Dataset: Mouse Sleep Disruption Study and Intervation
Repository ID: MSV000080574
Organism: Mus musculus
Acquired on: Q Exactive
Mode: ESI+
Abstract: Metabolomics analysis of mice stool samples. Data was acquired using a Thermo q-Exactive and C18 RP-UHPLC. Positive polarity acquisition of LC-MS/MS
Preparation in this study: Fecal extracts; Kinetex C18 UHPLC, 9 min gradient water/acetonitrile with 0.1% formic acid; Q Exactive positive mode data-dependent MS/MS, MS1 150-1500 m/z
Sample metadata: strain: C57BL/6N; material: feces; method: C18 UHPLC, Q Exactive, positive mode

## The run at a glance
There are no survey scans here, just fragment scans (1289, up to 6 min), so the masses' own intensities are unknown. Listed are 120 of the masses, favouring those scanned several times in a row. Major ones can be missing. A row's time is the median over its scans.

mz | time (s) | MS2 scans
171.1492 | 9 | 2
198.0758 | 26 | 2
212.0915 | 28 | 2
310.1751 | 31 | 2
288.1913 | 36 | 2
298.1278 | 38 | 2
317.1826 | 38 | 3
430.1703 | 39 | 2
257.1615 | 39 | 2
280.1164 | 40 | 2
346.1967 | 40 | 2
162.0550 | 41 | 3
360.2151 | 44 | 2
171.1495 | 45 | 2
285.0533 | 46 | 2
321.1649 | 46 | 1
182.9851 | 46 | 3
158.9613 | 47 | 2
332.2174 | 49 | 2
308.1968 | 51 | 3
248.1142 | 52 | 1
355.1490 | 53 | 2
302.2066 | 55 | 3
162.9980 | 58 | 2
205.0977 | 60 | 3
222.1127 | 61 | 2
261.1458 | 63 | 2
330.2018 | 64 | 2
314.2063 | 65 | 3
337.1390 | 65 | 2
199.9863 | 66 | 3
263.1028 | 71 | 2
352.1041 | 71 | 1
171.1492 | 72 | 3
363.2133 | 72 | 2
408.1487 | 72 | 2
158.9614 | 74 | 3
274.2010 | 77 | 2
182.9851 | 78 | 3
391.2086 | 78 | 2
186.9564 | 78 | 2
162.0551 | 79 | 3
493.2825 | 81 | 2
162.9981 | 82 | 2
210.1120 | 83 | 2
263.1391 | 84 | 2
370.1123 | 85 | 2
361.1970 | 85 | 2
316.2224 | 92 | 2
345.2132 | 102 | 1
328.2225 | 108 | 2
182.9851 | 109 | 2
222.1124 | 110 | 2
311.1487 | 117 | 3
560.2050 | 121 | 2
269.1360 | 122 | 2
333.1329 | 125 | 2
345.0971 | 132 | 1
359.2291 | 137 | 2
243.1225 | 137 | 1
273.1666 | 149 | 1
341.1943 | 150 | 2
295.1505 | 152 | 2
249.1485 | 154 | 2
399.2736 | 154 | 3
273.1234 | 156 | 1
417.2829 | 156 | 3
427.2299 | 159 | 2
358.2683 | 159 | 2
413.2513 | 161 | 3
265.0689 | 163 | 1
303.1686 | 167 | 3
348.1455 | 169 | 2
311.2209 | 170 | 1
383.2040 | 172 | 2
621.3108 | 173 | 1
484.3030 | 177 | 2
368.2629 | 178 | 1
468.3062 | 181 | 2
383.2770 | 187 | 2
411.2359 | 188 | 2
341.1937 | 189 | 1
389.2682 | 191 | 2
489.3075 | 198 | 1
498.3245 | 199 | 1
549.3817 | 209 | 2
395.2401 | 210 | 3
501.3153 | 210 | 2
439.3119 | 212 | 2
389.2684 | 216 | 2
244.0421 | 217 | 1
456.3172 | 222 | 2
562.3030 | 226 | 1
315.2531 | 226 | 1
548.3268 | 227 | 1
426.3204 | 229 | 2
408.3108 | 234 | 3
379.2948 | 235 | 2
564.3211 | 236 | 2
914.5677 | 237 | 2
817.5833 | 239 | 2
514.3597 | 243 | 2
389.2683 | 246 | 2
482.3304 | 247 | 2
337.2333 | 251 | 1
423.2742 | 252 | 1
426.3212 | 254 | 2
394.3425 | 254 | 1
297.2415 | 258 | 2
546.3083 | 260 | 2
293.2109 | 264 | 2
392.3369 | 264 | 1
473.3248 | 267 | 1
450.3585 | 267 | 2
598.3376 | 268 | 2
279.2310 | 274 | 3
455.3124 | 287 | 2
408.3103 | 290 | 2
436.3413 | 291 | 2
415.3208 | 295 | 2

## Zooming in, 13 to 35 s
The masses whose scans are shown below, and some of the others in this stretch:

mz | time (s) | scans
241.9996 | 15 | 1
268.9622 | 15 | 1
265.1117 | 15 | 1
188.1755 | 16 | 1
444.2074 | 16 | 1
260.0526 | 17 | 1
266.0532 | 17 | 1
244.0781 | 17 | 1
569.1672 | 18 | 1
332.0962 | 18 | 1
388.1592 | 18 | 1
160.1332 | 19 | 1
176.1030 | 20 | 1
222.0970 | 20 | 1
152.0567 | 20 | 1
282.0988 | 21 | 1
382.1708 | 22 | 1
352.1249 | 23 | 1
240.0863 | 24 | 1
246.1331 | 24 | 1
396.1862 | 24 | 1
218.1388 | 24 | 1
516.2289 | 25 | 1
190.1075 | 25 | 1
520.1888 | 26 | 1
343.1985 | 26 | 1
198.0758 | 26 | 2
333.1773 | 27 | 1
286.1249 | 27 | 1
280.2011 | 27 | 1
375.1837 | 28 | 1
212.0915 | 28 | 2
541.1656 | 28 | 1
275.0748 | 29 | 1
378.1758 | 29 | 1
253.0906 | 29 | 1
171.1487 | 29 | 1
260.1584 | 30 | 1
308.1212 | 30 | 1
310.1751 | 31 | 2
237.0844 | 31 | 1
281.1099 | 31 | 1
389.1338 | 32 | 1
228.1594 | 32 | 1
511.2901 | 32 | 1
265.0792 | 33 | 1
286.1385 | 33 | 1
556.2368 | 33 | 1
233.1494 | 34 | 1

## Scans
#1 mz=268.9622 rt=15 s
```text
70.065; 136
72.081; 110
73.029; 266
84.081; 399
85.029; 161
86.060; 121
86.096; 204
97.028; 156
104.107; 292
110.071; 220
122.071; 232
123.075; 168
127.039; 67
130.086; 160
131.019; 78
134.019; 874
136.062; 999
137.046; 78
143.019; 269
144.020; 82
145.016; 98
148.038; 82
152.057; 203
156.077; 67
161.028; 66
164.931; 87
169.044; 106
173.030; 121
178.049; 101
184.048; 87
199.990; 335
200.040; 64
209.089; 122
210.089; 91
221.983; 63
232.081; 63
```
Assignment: Formula: undetermined. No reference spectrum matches.

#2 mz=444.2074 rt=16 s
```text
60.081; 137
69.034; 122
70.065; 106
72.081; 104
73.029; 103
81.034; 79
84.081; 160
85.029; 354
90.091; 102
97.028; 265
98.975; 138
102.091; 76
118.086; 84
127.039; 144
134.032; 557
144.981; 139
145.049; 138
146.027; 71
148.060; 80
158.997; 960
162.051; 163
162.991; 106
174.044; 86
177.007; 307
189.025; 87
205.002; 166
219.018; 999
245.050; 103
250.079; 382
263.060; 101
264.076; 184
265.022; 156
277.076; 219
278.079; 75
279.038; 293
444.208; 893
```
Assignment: Low-mass fragments fit 118.086 C5H12NO2+, 90.091 C4H12NO+, 85.029 C4H5O2+, 84.081 C5H10N+, 73.029 C3H5O2+, 72.081 C4H10N+, 70.065 C4H8N+, 60.081 C3H10N+. Formula: undetermined. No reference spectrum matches.

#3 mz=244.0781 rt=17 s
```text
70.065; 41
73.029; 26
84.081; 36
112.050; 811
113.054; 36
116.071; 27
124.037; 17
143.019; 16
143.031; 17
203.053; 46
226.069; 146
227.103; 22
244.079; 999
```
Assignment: Ion formula C8H15NNaO6+; adduct and structure open. (p = 1.00). Likely class: Organooxygen compounds. Possibly formed in the source.
Assigned peaks:
  244.079 = C8H15NNaO6+ precursor
  226.069 = C8H13NNaO5+
  203.053 = C6H12NaO6+
  84.081 = C5H10N+
  70.065 = C4H8N+

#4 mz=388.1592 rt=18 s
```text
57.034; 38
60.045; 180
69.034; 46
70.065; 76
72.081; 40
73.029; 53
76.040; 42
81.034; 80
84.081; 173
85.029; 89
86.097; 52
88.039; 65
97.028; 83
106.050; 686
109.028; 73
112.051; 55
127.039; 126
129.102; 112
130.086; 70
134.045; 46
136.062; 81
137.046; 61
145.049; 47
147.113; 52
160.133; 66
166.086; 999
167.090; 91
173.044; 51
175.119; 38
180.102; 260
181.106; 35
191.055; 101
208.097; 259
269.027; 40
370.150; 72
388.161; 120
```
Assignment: Tentative composition C17H26NO9+. (p = 0.69).
Assigned peaks:
  388.161 = C17H26NO9+ precursor
  370.150 = C17H24NO8+
  208.097 = C11H14NO3+
  191.055 = C7H11O6+
  180.102 = C10H14NO2+
  173.044 = C7H9O5+
  166.086 = C9H12NO2+
  160.133 = C8H18NO2+
  145.049 = C6H9O4+
  134.045 = C4H8NO4+
  130.086 = C6H12NO2+
  127.039 = C6H7O3+
  109.028 = C6H5O2+
  106.050 = C3H8NO3+
  97.028 = C5H5O2+
  88.039 = C3H6NO2+
  86.097 = C5H12N+
  85.029 = C4H5O2+
  84.081 = C5H10N+
  81.034 = C5H5O+
  76.040 = C2H6NO2+
  73.029 = C3H5O2+
  70.065 = C4H8N+
  69.034 = C4H5O+
  60.045 = C2H6NO+

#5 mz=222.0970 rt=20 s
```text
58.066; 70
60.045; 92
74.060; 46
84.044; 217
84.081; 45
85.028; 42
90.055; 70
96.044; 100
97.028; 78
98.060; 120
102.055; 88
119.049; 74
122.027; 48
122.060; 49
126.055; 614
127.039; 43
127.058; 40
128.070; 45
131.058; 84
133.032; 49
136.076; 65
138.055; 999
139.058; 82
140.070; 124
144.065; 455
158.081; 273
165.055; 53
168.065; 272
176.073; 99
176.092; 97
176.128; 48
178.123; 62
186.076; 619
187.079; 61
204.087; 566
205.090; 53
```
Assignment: Likely N-acetylglucosamine, CC(=O)NC1C(O)OC(CO)C(O)C1O or a close isomer (C8H15NO6, [M+H]+). (p = 0.73). Likely class: Organooxygen compounds.
Assigned peaks:
  204.087 = C8H14NO5+
  186.076 = C8H12NO4+
  176.092 = C7H14NO4+
  168.065 = C8H10NO3+
  158.081 = C7H12NO3+
  144.065 = C6H10NO3+
  140.070 = C7H10NO2+
  138.055 = C7H8NO2+
  128.070 = C6H10NO2+
  127.039 = C6H7O3+
  126.055 = C6H8NO2+
  122.060 = C7H8NO+
  102.055 = C4H8NO2+
  98.060 = C5H8NO+
  97.028 = C5H5O2+
  96.044 = C5H6NO+
  90.055 = C3H8NO2+
  85.028 = C4H5O2+
  84.081 = C5H10N+
  84.044 = C4H6NO+
  74.060 = C3H8NO+
  60.045 = C2H6NO+
  58.066 = C3H8N+

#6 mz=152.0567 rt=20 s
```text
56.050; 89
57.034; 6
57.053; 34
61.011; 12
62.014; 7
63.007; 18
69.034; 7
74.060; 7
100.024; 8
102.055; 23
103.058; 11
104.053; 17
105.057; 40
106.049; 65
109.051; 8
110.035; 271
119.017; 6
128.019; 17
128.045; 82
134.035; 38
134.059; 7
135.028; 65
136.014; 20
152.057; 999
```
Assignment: Ion formula C5H6N5O+; adduct and structure open. (p = 1.00). Likely class: Imidazopyrimidines.
Assigned peaks:
  152.057 = C5H6N5O+ precursor
  110.035 = C4H4N3O+
  56.050 = C3H6N+

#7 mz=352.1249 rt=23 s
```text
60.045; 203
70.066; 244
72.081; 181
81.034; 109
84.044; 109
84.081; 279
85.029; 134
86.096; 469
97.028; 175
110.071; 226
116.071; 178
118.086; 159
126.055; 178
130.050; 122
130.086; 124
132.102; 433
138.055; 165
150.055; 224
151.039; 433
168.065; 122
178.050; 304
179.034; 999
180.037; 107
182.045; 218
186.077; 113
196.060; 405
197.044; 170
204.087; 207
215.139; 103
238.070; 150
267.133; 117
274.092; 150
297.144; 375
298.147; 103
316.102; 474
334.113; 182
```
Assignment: Likely formula C13H21NO10 ([M+H]+, ion C13H22NO10+). (p = 0.98).
Assigned peaks:
  334.113 = C13H20NO9+
  316.102 = C13H18NO8+
  274.092 = C11H16NO7+
  238.070 = C11H12NO5+
  204.087 = C8H14NO5+
  186.077 = C8H12NO4+
  182.045 = C8H8NO4+
  179.034 = C9H7O4+
  178.050 = C9H8NO3+
  168.065 = C8H10NO3+
  151.039 = C8H7O3+
  150.055 = C8H8NO2+
  138.055 = C7H8NO2+
  132.102 = C6H14NO2+
  130.086 = C6H12NO2+
  130.050 = C5H8NO3+
  126.055 = C6H8NO2+
  118.086 = C5H12NO2+
  116.071 = C5H10NO2+
  97.028 = C5H5O2+
  86.096 = C5H12N+
  85.029 = C4H5O2+
  84.081 = C5H10N+
  84.044 = C4H6NO+
  81.034 = C5H5O+
  72.081 = C4H10N+
  70.066 = C4H8N+
  60.045 = C2H6NO+
Ranked candidates for C13H21NO10 [M+H]+:
  N-Acetyl-9-O-acetylneuraminic acid, CC(=O)NC1C(O)CC(O)(C(=O)O)OC1C(O)C(O)COC(C)=O 0.23
  7-O-Acetyl-N-acetylneuraminic acid, CC(=O)NC1C(O)CC(O)(C(=O)O)OC1C(OC(C)=O)C(O)CO 0.07
  CC(=O)NC1C(OC(C)=O)CC(O)(C(=O)O)OC1C(O)C(O)CO 0.05
  none of these 0.65

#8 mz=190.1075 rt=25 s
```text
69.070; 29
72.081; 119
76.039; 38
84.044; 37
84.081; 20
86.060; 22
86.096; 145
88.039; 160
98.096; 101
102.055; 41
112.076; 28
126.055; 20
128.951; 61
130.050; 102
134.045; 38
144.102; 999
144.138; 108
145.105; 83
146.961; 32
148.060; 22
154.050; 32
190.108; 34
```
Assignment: Ion formula C8H16NO4+; adduct and structure open. (p = 1.00). Likely class: Carboxylic acids and derivatives.
Assigned peaks:
  190.108 = C8H16NO4+ precursor
  144.102 = C7H14NO2+
  130.050 = C5H8NO3+
  102.055 = C4H8NO2+
  98.096 = C6H12N+
  88.039 = C3H6NO2+
  86.096 = C5H12N+
  72.081 = C4H10N+

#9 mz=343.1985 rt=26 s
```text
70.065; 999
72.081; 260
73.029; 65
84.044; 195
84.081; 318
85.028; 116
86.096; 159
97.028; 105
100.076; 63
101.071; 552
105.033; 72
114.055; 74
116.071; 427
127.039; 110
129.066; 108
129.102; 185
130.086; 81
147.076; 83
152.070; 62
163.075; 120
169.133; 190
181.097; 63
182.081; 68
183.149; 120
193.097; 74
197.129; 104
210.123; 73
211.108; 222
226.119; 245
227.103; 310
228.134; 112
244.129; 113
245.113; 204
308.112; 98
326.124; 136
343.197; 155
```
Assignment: Likely formula C15H26N4O5 ([M+H]+, ion C15H27N4O5+). (p = 0.78).
Assigned peaks:
  343.197 = C15H27N4O5+ precursor
  245.113 = C10H17N2O5+
  244.129 = C10H18N3O4+
  228.134 = C10H18N3O3+
  227.103 = C10H15N2O4+
  226.119 = C10H16N3O3+
  211.108 = C10H15N2O3+
  210.123 = C10H16N3O2+
  197.129 = C10H17N2O2+
  193.097 = C10H13N2O2+
  183.149 = C10H19N2O+
  182.081 = C9H12NO3+
  181.097 = C9H13N2O2+
  169.133 = C9H17N2O+
  163.075 = C10H11O2+
  152.070 = C8H10NO2+
  147.076 = C5H11N2O3+
  130.086 = C6H12NO2+
  129.102 = C6H13N2O+
  129.066 = C5H9N2O2+
  127.039 = C6H7O3+
  116.071 = C5H10NO2+
  114.055 = C5H8NO2+
  105.033 = C7H5O+
  101.071 = C4H9N2O+
  100.076 = C5H10NO+
  97.028 = C5H5O2+
  86.096 = C5H12N+
  85.028 = C4H5O2+
  84.081 = C5H10N+
  84.044 = C4H6NO+
  73.029 = C3H5O2+
  72.081 = C4H10N+
  70.065 = C4H8N+

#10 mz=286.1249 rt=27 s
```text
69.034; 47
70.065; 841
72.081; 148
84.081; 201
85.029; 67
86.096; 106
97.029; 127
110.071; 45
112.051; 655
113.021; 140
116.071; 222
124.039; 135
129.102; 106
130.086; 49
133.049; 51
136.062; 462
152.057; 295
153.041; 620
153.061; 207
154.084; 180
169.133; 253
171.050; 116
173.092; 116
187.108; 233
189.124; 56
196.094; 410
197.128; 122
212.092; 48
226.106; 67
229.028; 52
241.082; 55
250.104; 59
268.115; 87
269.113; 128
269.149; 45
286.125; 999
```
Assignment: Ion formula C11H21NNaO6+; adduct and structure open. Another ion of the same compound would help confirm this. (p = 0.93).
Assigned peaks:
  286.125 = C11H21NNaO6+ precursor
  268.115 = C11H19NNaO5+
  226.106 = C9H17NNaO4+
  212.092 = C10H14NO4+
  196.094 = C8H15NNaO3+
  154.084 = C6H13NNaO2+
  153.041 = C7H7NO3+•
  133.049 = C5H9O4+
  130.086 = C6H12NO2+
  124.039 = C6H6NO2+
  116.071 = C5H10NO2+
  113.021 = C3H6NaO3+
  97.029 = C5H5O2+
  86.096 = C5H12N+
  85.029 = C4H5O2+
  84.081 = C5H10N+
  72.081 = C4H10N+
  70.065 = C4H8N+
  69.034 = C4H5O+

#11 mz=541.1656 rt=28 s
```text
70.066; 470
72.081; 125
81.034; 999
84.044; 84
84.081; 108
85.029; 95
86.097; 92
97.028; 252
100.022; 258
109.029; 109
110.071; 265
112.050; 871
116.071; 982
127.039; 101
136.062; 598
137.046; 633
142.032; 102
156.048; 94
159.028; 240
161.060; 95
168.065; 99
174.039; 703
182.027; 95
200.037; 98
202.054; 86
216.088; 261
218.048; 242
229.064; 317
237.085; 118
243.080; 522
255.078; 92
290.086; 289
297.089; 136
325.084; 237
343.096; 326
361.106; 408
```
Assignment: Low-mass fragments fit 116.071 C5H10NO2+, 86.097 C5H12N+, 85.029 C4H5O2+, 84.081 C5H10N+, 84.044 C4H6NO+, 72.081 C4H10N+, 70.066 C4H8N+. Formula: undetermined. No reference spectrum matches.

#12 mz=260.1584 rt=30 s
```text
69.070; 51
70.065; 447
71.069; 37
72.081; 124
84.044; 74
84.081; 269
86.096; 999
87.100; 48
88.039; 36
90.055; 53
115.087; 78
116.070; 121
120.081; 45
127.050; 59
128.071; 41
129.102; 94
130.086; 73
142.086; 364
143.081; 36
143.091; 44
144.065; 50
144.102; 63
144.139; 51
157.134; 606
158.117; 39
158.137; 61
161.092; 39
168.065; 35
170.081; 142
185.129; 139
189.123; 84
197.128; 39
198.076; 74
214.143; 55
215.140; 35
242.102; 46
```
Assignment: Likely formula C11H21N3O4 ([M+H]+, ion C11H22N3O4+). This scan alone may not settle the call. (p = 0.75).
Assigned peaks:
  189.123 = C8H17N2O3+
  185.129 = C9H17N2O2+
  170.081 = C8H12NO3+
  157.134 = C8H17N2O+
  144.139 = C8H18NO+
  144.102 = C7H14NO2+
  144.065 = C6H10NO3+
  142.086 = C7H12NO2+
  130.086 = C6H12NO2+
  129.102 = C6H13N2O+
  128.071 = C6H10NO2+
  127.050 = C5H7N2O2+
  120.081 = C8H10N+
  116.070 = C5H10NO2+
  115.087 = C5H11N2O+
  90.055 = C3H8NO2+
  86.096 = C5H12N+
  84.081 = C5H10N+
  84.044 = C4H6NO+
  72.081 = C4H10N+
  70.065 = C4H8N+
  69.070 = C5H9+

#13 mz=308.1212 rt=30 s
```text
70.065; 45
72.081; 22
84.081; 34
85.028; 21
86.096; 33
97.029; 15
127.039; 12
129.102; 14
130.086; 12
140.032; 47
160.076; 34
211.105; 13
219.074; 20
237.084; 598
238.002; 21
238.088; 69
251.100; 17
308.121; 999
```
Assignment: Likely formula C12H19N3O5 ([M+Na]+, ion C12H19N3NaO5+). (p = 0.97).
Assigned peaks:
  308.121 = C12H19N3NaO5+ precursor
  237.084 = C9H14N2NaO4+
  160.076 = C10H10NO+
  140.032 = C4H7NNaO3+
  86.096 = C5H12N+
  84.081 = C5H10N+
  70.065 = C4H8N+

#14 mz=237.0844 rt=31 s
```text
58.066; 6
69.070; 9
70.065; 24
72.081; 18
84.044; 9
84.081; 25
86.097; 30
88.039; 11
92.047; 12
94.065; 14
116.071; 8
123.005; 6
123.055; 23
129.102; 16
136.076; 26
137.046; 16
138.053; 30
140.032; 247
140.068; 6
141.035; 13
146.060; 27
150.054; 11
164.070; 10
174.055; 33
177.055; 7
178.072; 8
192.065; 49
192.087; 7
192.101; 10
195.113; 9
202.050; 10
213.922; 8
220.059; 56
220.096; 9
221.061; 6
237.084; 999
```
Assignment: Likely formula C9H14N2O4 ([M+Na]+, ion C9H14N2NaO4+). (p = 0.98). Likely class: Carboxylic acids and derivatives.
Assigned peaks:
  237.084 = C9H14N2NaO4+ precursor
  220.059 = C9H11NNaO4+
  150.054 = C8H8NO2+
  146.060 = C9H8NO+
  140.032 = C4H7NNaO3+
  138.053 = C5H9NNaO2+
  136.076 = C8H10NO+
  129.102 = C6H13N2O+
  123.055 = C6H7N2O+
  94.065 = C6H8N+
  92.047 = C4H7NNa+
  88.039 = C3H6NO2+
  86.097 = C5H12N+
  84.081 = C5H10N+
  72.081 = C4H10N+
  70.065 = C4H8N+
Ranked candidates for C9H14N2O4 [M+Na]+:
  NC(=O)CCC(=O)N1CCCC1C(=O)O (in silico) 0.09
  1-(2-acetamidoacetyl)pyrrolidine-2-carboxylic acid, CC(=O)NCC(=O)N1CCCC1C(=O)O 0.06
  none of these 0.85

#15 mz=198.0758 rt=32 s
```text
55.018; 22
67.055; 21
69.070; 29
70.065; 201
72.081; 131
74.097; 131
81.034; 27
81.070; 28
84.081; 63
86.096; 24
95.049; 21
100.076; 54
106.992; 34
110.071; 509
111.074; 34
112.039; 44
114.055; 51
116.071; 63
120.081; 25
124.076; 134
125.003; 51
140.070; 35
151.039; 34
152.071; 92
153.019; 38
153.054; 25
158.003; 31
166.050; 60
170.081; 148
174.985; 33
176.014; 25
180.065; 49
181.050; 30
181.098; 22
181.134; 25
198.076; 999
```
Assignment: Likely formula C9H11NO4 ([M+H]+, ion C9H12NO4+). (p = 0.82).
Assigned peaks:
  198.076 = C9H12NO4+ precursor
  181.050 = C9H9O4+
  180.065 = C9H10NO3+
  170.081 = C8H12NO3+
  166.050 = C8H8NO3+
  153.054 = C8H9O3+
  153.019 = C7H5O4+
  152.071 = C8H10NO2+
  151.039 = C8H7O3+
  140.070 = C7H10NO2+
  124.076 = C7H10NO+
  120.081 = C8H10N+
  116.071 = C5H10NO2+
  114.055 = C5H8NO2+
  112.039 = C5H6NO2+
  100.076 = C5H10NO+
  95.049 = C6H7O+
  84.081 = C5H10N+
  81.070 = C6H9+
  81.034 = C5H5O+
  70.065 = C4H8N+
  69.070 = C5H9+
  67.055 = C5H7+
  55.018 = C3H3O+
Ranked candidates:
  Succinyl-L-proline, O=C(O)CCC(=O)N1CCCC1C(=O)O as [M+H-H2O]+ 0.09
  O=CC=CC(=O)N1CCCC1C(=O)O as [M+H]+ (in silico) 0.06
  2-(4-hydroxy-3,5-dimethyl-6-oxo-1H-pyridin-2-yl)acetic acid, Cc1c(O)nc(CC(=O)O)c(C)c1O as [M+H]+ 0.05
  none of these 0.80

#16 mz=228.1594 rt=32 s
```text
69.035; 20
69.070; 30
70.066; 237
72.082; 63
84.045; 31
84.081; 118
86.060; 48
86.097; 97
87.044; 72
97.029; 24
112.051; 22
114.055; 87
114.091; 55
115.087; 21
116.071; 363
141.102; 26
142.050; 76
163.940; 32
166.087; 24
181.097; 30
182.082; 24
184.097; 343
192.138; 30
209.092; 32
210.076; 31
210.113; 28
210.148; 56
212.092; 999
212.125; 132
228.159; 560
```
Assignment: Tentative composition C12H22NO3+.

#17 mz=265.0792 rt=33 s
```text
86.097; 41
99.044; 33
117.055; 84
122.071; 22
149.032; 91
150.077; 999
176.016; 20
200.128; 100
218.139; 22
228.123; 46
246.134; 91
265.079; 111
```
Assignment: [M+Na]+ of C10H14N2O5, probably Thymidine, Cc1cn(C2CC(O)C(CO)O2)c(=O)[nH]c1=O. (p = 0.71). Likely class: Pyrimidine nucleosides.
Assigned peaks:
  265.079 = C10H14N2NaO5+ precursor
  149.032 = C5H6N2NaO2+
  117.055 = C5H9O3+ from *C1CC(O)C(CO)O1
  86.097 = C5H12N+
Ranked candidates for C10H14N2O5 [M+Na]+:
  Thymidine, Cc1cn(C2CC(O)C(CO)O2)c(=O)[nH]c1=O 0.71
  CC=C1C(=O)NC(=O)N1C1CC(O)C(CO)O1 0.04
  CC(=O)C1=NC(=O)N(C2CC(O)C(CO)O2)C1 0.04
  none of these 0.21

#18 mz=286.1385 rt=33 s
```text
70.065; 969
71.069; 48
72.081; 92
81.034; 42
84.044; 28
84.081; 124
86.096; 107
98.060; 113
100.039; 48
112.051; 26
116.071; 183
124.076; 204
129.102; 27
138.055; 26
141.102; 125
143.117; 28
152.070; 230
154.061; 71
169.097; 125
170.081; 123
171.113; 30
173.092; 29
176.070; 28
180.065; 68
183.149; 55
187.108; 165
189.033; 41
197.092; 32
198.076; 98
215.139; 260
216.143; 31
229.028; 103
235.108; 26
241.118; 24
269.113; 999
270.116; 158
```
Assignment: Comes out with scan 13, and the two masses fit one molecule, C12H19N3O5, as [M+Na]+ there and [M+H]+ here. That would make the ion C12H20N3O5+.
Assigned peaks:
  269.113 = C12H17N2O5+
  215.139 = C10H19N2O3+
  198.076 = C9H12NO4+
  187.108 = C8H15N2O3+
  183.149 = C10H19N2O+
  180.065 = C9H10NO3+
  170.081 = C8H12NO3+
  169.097 = C8H13N2O2+
  154.061 = C6H8N3O2+
  152.070 = C8H10NO2+
  141.102 = C7H13N2O+
  124.076 = C7H10NO+
  116.071 = C5H10NO2+
  100.039 = C4H6NO2+
  98.060 = C5H8NO+
  86.096 = C5H12N+
  84.081 = C5H10N+
  81.034 = C5H5O+
  72.081 = C4H10N+
  70.065 = C4H8N+

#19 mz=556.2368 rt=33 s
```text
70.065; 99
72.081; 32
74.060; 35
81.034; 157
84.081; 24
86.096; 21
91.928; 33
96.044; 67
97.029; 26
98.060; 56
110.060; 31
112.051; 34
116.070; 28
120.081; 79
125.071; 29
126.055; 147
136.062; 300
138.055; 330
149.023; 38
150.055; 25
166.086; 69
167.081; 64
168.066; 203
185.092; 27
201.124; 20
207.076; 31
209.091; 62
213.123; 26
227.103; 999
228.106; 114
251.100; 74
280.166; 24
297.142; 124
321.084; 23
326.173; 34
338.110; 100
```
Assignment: Tentative composition C21H38N3O14+. Another ion of the same compound would help confirm this. (p = 0.52).
Assigned peaks:
  338.110 = C12H20NO10+
  227.103 = C10H15N2O4+
  209.091 = C10H13N2O3+
  168.066 = C8H10NO3+
  167.081 = C8H11N2O2+
  166.086 = C9H12NO2+
  138.055 = C7H8NO2+
  126.055 = C6H8NO2+
  120.081 = C8H10N+
  98.060 = C5H8NO+
  96.044 = C5H6NO+
  81.034 = C5H5O+
  70.065 = C4H8N+

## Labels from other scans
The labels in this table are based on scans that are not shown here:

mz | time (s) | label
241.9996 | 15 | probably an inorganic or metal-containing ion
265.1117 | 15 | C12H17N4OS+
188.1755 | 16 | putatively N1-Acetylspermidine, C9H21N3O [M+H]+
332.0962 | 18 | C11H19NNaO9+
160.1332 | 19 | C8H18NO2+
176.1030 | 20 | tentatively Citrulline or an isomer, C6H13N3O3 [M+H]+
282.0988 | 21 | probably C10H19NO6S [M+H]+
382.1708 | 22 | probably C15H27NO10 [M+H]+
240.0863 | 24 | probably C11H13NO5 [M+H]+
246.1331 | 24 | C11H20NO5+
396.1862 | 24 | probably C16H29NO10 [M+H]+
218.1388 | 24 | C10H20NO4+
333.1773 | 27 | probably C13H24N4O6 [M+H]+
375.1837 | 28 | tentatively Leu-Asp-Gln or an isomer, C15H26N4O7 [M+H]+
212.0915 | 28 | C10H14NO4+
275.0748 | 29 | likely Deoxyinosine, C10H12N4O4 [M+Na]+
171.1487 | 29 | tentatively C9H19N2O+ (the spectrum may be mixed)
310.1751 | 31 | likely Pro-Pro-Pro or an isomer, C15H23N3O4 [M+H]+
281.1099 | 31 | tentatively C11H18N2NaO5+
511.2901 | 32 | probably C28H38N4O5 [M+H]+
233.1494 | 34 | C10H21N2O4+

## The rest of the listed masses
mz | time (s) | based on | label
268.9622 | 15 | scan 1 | unassigned
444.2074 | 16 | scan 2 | unassigned
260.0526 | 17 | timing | probably [M+K]+ of the molecule that gives 222.0970 (likely N-acetylglucosamine or an isomer)
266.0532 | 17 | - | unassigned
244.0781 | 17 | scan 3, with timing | probably [M+Na]+ of the molecule that gives 222.0970 (likely N-acetylglucosamine or an isomer)
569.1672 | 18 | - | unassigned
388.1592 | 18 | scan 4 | tentatively C17H26NO9+
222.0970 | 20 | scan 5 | likely N-acetylglucosamine or an isomer, C8H15NO6 [M+H]+
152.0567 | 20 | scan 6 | C5H6N5O+
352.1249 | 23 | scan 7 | probably C13H21NO10 [M+H]+
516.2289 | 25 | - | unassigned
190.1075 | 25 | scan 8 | C8H16NO4+
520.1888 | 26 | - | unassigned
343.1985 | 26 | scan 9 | probably C15H26N4O5 [M+H]+
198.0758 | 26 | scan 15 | probably C9H11NO4 [M+H]+
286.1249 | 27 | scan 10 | probably C11H21NNaO6+
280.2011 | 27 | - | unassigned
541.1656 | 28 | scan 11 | unassigned
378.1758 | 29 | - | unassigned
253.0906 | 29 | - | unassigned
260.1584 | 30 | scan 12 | probably C11H21N3O4 [M+H]+
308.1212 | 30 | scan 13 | probably C12H19N3O5 [M+Na]+
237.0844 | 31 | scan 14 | probably C9H14N2O4 [M+Na]+
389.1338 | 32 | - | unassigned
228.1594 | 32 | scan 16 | tentatively C12H22NO3+
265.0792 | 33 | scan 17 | likely Thymidine, C10H14N2O5 [M+Na]+
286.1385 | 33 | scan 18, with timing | probably [M+H]+ of the molecule that gives 308.1212 (C12H19N3O5)
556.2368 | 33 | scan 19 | tentatively C21H38N3O14+

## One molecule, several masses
- At 20 s, 3 masses probably come from one molecule, likely N-acetylglucosamine or an isomer (C8H15NO6): 222.0970 [M+H]+, 244.0781 [M+Na]+ and 260.0526 [M+K]+.
- At 30 s, 2 masses probably come from one molecule, C12H19N3O5: 308.1212 [M+Na]+ and 286.1385 [M+H]+.